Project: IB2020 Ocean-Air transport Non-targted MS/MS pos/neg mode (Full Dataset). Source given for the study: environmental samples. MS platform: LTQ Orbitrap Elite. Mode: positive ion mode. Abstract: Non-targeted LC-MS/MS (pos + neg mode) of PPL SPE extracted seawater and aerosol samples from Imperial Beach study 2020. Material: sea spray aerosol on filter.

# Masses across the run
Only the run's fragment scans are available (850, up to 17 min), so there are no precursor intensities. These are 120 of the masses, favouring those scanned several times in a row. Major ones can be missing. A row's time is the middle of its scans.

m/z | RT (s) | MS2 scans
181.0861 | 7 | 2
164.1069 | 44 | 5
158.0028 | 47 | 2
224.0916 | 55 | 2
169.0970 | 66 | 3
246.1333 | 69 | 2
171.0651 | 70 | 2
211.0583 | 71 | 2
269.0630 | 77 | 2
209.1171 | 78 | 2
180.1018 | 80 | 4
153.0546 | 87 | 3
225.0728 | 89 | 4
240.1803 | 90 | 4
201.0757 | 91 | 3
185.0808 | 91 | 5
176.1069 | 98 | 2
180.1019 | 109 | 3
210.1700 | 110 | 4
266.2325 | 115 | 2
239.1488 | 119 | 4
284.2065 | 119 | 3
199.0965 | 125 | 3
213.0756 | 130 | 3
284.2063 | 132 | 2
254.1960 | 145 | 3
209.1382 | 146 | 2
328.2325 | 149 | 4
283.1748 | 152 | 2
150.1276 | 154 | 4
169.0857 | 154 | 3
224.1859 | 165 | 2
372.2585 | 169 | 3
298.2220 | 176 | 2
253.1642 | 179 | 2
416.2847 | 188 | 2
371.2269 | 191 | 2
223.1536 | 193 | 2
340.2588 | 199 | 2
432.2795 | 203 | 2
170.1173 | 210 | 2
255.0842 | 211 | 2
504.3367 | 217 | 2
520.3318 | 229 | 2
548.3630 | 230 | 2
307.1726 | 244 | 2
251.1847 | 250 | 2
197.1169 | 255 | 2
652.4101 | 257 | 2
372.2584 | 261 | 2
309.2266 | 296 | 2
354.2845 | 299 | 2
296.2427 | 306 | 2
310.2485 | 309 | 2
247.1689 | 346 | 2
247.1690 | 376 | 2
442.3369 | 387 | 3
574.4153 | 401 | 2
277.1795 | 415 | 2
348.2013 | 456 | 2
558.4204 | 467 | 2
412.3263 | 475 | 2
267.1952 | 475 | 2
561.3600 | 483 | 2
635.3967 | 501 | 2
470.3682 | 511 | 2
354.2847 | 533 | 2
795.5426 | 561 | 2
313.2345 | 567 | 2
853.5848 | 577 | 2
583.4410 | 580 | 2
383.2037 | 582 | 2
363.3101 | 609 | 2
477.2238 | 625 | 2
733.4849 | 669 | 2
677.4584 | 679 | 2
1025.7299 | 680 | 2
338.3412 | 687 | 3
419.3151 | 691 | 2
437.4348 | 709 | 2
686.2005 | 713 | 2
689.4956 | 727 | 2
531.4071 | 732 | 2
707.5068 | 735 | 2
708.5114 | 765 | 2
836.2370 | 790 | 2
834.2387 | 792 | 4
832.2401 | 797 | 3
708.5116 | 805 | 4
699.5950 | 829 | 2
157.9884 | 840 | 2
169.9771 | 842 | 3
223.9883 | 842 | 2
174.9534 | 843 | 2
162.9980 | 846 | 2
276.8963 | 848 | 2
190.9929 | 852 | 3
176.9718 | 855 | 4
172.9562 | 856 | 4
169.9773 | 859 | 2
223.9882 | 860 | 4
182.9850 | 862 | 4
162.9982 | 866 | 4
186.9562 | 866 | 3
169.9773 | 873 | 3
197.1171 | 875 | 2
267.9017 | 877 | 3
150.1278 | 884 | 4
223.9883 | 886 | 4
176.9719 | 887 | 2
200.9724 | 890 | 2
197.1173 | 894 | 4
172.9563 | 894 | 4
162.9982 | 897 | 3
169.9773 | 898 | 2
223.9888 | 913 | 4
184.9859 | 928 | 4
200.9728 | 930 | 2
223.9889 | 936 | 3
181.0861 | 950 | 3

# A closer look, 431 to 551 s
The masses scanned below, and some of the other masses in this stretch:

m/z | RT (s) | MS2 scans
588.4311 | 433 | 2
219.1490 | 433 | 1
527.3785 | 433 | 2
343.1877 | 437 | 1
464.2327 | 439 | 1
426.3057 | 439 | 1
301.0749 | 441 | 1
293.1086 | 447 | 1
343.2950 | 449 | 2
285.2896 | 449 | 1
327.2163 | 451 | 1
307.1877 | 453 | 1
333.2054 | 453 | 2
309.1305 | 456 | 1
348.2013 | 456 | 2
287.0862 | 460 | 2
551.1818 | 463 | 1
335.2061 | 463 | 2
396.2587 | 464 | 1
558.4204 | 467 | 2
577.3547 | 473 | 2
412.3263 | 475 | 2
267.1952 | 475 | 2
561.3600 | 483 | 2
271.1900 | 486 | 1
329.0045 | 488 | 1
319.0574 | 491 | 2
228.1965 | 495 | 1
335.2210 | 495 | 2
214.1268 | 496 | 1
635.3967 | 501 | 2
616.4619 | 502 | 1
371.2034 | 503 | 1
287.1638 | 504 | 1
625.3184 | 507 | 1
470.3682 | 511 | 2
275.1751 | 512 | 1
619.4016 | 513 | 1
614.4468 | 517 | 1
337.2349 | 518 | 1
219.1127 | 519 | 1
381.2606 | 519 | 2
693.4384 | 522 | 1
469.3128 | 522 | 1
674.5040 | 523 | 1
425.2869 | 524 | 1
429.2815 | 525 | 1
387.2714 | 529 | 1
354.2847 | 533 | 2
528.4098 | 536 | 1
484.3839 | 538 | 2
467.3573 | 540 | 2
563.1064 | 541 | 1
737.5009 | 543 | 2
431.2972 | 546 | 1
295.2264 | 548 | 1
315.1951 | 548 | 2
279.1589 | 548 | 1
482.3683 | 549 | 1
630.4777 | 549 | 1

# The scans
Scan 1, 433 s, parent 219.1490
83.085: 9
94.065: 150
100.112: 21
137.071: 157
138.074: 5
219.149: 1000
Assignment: Likely 1-cyclohexyl-3-phenylurea, O=C(Nc1ccccc1)NC1CCCCC1 (C13H18N2O, [M+H]+).
Candidates for C13H18N2O [M+H]+, with the chance of each: 76% 1-cyclohexyl-3-phenylurea, O=C(Nc1ccccc1)NC1CCCCC1 | 24% other
Peak assignments: 219.149 C13H19N2O+ (precursor) | 137.071 C7H9N2O+ (loss of C6H10) | 100.112 C6H14N+ (loss of C7H5NO) | 94.065 C6H8N+ (loss of C7H11NO) | 83.085 C6H11+ (loss of C7H8N2O)

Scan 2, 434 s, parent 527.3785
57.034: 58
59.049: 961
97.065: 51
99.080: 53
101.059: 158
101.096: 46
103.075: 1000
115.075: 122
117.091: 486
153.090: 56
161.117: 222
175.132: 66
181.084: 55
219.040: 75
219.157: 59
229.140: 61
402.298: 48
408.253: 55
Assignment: Likely formula C26H54O10 ([M+H]+, ion C26H55O10+). Likely class: Organooxygen compounds.
Peak assignments: 175.132 C9H19O3+ | 161.117 C8H17O3+ | 153.090 C9H13O2+ | 117.091 C6H13O2+ | 115.075 C6H11O2+ | 103.075 C5H11O2+ | 101.096 C6H13O+ | 101.059 C5H9O2+ | 99.080 C6H11O+ | 97.065 C6H9O+ | 59.049 C3H7O+ | 57.034 C3H5O+

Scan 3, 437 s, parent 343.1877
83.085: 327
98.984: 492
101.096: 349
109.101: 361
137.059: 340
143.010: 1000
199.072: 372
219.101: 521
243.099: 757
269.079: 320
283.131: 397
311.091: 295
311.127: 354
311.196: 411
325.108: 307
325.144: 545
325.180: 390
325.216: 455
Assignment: Likely formula C14H31O7P ([M+H]+, ion C14H32O7P+).
Candidates for C14H31O7P [M+H]+, with the chance of each: 32% bis(2-butoxyethyl) 2-hydroxyethyl phosphate, CCCCOCCOP(=O)(OCCO)OCCOCCCC | 68% other
Peak assignments: 283.131 C11H24O6P+ (loss of C3H8O) | 243.099 C8H20O6P+ (loss of C6H12O) | 199.072 C6H16O5P+ (loss of C8H16O2) | 143.010 C2H8O5P+ | 137.059 C8H9O2+ | 109.101 C8H13+ | 101.096 C6H13O+ | 98.984 H4O4P+ | 83.085 C6H11+

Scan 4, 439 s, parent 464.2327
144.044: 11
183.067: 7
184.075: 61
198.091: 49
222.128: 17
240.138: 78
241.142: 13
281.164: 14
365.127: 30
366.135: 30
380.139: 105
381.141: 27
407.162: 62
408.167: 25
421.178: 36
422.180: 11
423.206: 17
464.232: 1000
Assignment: Ranked ion formulas (unconfirmed): C30H30N3O2+ 0.56. The first would be C30H29N3O2 as [M+H]+. Under C30H30N3O2+: assigned ions: 423.206 C28H27N2O2+, 380.139 C24H18N3O2+, 365.127 C24H17N2O2+, 281.164 C18H21N2O+, 240.138 C16H18NO+, 222.128 C16H16N+, 198.091 C13H12NO+, 184.075 C12H10NO+, 144.044 C9H6NO+.

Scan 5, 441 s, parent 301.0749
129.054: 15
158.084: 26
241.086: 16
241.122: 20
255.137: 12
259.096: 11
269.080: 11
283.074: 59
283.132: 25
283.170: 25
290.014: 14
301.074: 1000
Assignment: Likely calcium adduct ion: CaC12H20NO3Cl+.

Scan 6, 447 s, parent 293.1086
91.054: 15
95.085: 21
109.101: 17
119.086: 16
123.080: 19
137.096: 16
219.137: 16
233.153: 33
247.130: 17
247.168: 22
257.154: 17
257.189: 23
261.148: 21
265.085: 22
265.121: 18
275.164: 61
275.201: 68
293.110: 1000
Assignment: By mass alone: 137.096 C9H13O+, 95.085 C7H11+, 91.054 C7H7+. Possible markers: 91.054 (benzyl or tropylium).

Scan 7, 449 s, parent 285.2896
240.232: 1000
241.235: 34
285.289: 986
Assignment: [M+H]+ of C17H36N2O; a weak lead is N-[3-(Dimethylamino)propyl]dodecanamide, CCCCCCCCCCCC(=O)NCCCN(C)C or something close to it.
Peak assignments: 285.289 C17H37N2O+ (precursor) | 240.232 C15H30NO+ (loss of C2H7N)

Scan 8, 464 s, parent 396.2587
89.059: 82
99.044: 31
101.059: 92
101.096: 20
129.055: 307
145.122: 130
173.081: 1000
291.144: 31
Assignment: Likely formula C18H34O8 ([M+NH4]+, ion C18H38NO8+).
Candidates for C18H34O8 [M+NH4]+, with the chance of each: 19% CCCCOCCOCCOCCOCCOC(=O)CCCC(=O)OC (in silico) | 81% other
Peak assignments: 173.081 C8H13O4+ | 145.122 C8H17O2+ | 129.055 C6H9O3+ | 101.059 C5H9O2+ | 89.059 C4H9O2+

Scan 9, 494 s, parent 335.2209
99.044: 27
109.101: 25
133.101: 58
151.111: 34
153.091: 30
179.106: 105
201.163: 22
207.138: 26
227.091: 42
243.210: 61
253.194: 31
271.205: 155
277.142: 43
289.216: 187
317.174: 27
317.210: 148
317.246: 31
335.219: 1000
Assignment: [M+H]+ of C20H30O4; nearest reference C1CC(C)(C(=O)O)C2CCC3(CC(C)(C=C)CC3O)C(=O)C2(C)C1, or a close isomer.
Peak assignments: 335.219 C20H31O4+ (precursor) | 317.210 C20H29O3+ (loss of H2O) | 289.216 C19H29O2+ (loss of CH2O2) | 271.205 C19H27O+ (loss of CH2O2 + H2O) | 253.194 C19H25+ | 243.210 C18H27+ (loss of C2H4O4) | 207.138 C13H19O2+ (loss of C7H12O2) | 133.101 C10H13+ | 109.101 C8H13+

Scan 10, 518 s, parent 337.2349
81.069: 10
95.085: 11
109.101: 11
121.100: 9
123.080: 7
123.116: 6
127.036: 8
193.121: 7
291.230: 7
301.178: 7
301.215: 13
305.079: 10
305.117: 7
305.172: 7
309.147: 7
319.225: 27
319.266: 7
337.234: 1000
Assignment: Best ion formula, uncertain: C18H34NaO4+.

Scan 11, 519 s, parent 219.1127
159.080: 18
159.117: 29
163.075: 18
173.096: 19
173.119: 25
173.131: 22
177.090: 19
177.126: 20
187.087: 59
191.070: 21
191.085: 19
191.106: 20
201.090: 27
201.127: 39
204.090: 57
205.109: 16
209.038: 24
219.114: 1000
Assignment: Mass differences fit CH4O to 187.087.

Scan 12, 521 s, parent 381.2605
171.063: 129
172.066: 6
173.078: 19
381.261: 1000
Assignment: Best ion formula, uncertain: C20H38NaO5+.
Peak assignments: 381.261 C20H38NaO5+ (precursor) | 173.078 C6H14NaO4+ | 171.063 C6H12NaO4+

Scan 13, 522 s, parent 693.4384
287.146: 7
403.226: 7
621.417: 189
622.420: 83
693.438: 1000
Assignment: Likely formula C33H66O13 ([M+Na]+, ion C33H66NaO13+). This ion alone may not settle the call.
Peak assignments: 693.438 C33H66NaO13+ (precursor) | 621.417 C30H62NaO11+ (loss of C3H4O2)

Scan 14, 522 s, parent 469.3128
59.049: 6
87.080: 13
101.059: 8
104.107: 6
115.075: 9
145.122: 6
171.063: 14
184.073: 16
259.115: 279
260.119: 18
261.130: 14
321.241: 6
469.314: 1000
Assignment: Best ion formula, uncertain: C22H47NO7P+. What was isolated is the M+1 isotope of that ion.

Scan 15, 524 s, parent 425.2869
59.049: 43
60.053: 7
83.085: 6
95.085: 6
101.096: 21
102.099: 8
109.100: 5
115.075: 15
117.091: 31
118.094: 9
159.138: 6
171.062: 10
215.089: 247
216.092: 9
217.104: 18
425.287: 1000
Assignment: Likely formula C22H42O6 ([M+Na]+, ion C22H42NaO6+).
Peak assignments: 425.287 C22H42NaO6+ (precursor) | 217.104 C8H18NaO5+ | 215.089 C8H16NaO5+ | 171.062 C6H12NaO4+ | 117.091 C6H13O2+ | 115.075 C6H11O2+ | 101.096 C6H13O+ | 59.049 C3H7O+

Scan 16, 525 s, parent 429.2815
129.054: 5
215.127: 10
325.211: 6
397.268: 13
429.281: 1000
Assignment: Best ion formula, uncertain: C21H42NaO7+. This ion alone may not settle the call.

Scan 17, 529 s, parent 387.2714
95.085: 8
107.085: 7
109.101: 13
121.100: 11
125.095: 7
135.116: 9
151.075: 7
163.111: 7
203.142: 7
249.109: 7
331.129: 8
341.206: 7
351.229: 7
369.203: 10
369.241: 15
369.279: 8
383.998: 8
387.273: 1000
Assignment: Best ion formula, uncertain: C19H40NaO6+. This ion alone may not settle the call.
Peak assignments: 387.273 C19H40NaO6+ (precursor) | 163.111 C11H15O+ | 151.075 C9H11O2+ | 135.116 C10H15+ | 125.095 C8H13O+ | 121.100 C9H13+ | 109.101 C8H13+ | 107.085 C8H11+ | 95.085 C7H11+

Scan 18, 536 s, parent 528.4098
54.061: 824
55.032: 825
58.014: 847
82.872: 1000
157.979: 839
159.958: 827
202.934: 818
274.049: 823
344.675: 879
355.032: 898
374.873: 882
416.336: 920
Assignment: Composition C26H58NO9+; not identified further. A better scan would help confirm this.

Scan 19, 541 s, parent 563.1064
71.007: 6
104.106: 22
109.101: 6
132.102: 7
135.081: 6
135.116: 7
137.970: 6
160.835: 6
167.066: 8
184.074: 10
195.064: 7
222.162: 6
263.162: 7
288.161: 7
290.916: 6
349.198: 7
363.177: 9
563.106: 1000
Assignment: By mass alone: 135.116 C10H15+, 132.102 C6H14NO2+, 109.101 C8H13+, 104.106 C5H14NO+. Possible markers: 104.106 (choline).

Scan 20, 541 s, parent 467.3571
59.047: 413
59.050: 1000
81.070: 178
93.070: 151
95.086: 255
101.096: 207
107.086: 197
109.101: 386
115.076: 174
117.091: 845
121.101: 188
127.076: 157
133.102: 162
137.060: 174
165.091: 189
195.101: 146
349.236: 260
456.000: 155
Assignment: Best ion formula, uncertain: C24H51O8+. This ion alone may not settle the call.
Peak assignments: 195.101 C11H15O3+ | 165.091 C10H13O2+ | 137.060 C8H9O2+ | 133.102 C10H13+ | 127.076 C7H11O2+ | 121.101 C9H13+ | 117.091 C6H13O2+ | 115.076 C6H11O2+ | 109.101 C8H13+ | 107.086 C8H11+ | 101.096 C6H13O+ | 95.086 C7H11+ | 93.070 C7H9+ | 81.070 C6H9+ | 59.050 C3H7O+

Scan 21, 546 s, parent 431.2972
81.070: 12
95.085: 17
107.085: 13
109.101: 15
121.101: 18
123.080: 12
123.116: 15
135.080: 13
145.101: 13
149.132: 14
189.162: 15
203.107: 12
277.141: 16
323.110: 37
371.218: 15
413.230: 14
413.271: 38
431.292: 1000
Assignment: By mass alone: 149.132 C11H17+, 145.101 C11H13+, 135.080 C9H11O+, 123.116 C9H15+, 123.080 C8H11O+, 121.101 C9H13+, 109.101 C8H13+, 107.085 C8H11+, 95.085 C7H11+, 81.070 C6H9+.

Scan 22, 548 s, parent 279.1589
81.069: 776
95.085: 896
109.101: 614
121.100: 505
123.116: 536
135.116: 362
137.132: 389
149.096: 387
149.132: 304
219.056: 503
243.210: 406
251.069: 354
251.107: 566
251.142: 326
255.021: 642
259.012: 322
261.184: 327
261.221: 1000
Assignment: Composition C16H23O4+; not identified further.
Candidates for C16H22O4 [M+H]+, with the chance of each: 11% C=C(C=CC(=O)O)C(=O)OC1CC2CCC1(C)C2(C)C | 5% C=CC(=O)OC(=C)C(=O)OC1CC2CCC1(C)C2(C)C | 84% other
Peak assignments: 149.132 C11H17+ (loss of C5H6O4) | 149.096 C10H13O+ (loss of C6H10O3) | 137.132 C10H17+ (loss of C6H6O4) | 135.116 C10H15+ (loss of C6H8O4) | 123.116 C9H15+ (loss of C7H8O4) | 121.100 C9H13+ (loss of C7H10O4) | 109.101 C8H13+ (loss of C8H10O4) | 95.085 C7H11+ (loss of C9H12O4) | 81.069 C6H9+ (loss of C10H14O4)

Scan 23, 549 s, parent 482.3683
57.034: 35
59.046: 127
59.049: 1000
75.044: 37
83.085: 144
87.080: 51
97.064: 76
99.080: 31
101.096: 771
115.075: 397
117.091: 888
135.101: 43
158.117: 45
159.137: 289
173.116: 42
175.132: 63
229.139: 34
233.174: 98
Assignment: Likely formula C24H48O8 ([M+NH4]+, ion C24H52NO8+).
Peak assignments: 233.174 C12H25O4+ | 175.132 C9H19O3+ | 159.137 C9H19O2+ | 158.117 C8H16NO2+ | 135.101 C6H15O3+ | 117.091 C6H13O2+ | 115.075 C6H11O2+ | 101.096 C6H13O+ | 97.064 C6H9O+ | 87.080 C5H11O+ | 83.085 C6H11+ | 59.049 C3H7O+

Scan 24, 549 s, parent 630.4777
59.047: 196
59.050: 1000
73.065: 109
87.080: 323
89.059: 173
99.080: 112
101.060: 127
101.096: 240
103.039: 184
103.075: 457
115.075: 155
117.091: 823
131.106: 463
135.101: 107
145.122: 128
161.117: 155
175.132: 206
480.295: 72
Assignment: Best ion formula, uncertain: C31H68NO11+. The call may need more than this one scan.
Peak assignments: 175.132 C9H19O3+ | 161.117 C8H17O3+ | 145.122 C8H17O2+ | 135.101 C6H15O3+ | 131.106 C7H15O2+ | 117.091 C6H13O2+ | 115.075 C6H11O2+ | 103.075 C5H11O2+ | 103.039 C4H7O3+ | 101.096 C6H13O+ | 101.060 C5H9O2+ | 99.080 C6H11O+ | 89.059 C4H9O2+ | 87.080 C5H11O+ | 73.065 C4H9O+ | 59.050 C3H7O+

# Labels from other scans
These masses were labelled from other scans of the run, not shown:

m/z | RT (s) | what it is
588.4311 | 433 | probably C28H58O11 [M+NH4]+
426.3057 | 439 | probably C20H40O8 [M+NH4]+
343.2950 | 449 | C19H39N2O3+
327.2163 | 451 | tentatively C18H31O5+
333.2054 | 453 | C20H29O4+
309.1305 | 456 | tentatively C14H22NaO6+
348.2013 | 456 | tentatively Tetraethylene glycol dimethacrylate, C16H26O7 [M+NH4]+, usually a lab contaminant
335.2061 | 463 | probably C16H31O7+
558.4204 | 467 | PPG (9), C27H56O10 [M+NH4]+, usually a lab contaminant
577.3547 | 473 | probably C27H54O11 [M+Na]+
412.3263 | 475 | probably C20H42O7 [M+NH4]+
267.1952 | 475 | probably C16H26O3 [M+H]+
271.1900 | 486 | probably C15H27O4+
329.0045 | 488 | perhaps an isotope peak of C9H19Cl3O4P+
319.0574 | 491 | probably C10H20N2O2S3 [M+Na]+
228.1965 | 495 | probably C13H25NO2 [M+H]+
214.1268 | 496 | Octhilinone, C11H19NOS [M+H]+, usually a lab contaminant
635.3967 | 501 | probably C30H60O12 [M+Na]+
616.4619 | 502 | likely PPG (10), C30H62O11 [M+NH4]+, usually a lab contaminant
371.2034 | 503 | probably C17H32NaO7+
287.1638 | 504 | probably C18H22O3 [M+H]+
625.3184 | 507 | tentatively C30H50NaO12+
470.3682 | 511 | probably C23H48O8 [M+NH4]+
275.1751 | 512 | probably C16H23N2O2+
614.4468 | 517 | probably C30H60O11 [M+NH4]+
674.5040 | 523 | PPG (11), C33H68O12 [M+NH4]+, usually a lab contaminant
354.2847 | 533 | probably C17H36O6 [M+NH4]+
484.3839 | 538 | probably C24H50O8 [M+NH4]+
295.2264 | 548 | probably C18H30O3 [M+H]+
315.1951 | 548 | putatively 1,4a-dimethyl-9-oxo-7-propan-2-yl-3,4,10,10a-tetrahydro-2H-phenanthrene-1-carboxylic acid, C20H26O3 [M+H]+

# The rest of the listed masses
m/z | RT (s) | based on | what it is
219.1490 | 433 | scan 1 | likely 1-cyclohexyl-3-phenylurea, C13H18N2O [M+H]+
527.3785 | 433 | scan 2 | probably C26H54O10 [M+H]+
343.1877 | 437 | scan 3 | probably C14H31O7P [M+H]+
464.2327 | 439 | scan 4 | unknown
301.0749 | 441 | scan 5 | probably a calcium adduct ion
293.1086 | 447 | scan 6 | unknown
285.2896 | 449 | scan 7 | tentatively N-[3-(Dimethylamino)propyl]dodecanamide or an isomer, C17H36N2O [M+H]+, usually a lab contaminant
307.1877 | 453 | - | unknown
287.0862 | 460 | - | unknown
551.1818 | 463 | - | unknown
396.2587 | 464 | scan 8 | probably C18H34O8 [M+NH4]+
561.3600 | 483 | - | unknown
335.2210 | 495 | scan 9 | tentatively C=CC1(C)CC(O)C2(CCC3C(C)(C(=O)O)CCCC3(C)C2=O)C1 or an isomer, C20H30O4 [M+H]+
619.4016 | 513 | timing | probably [M+Na]+ of the molecule that gives 614.4468 (C30H60O11)
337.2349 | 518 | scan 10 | tentatively C18H34NaO4+
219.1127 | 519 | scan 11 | unknown
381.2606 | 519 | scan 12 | tentatively C20H38NaO5+
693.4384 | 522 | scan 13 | probably C33H66O13 [M+Na]+
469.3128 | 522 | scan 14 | perhaps an isotope peak of C22H47NO7P+
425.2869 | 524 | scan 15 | probably C22H42O6 [M+Na]+
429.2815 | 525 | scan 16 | tentatively C21H42NaO7+
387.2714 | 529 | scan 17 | tentatively C19H40NaO6+
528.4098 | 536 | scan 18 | probably C26H58NO9+
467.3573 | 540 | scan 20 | tentatively C24H51O8+
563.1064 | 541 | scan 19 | unknown
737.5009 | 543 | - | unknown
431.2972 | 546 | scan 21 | unknown
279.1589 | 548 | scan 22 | C16H23O4+
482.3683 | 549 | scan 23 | probably C24H48O8 [M+NH4]+
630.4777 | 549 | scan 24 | tentatively C31H68NO11+

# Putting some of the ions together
- At 517 s, 2 masses probably come from one molecule, C30H60O11: 614.4468 [M+NH4]+ and 619.4016 [M+Na]+.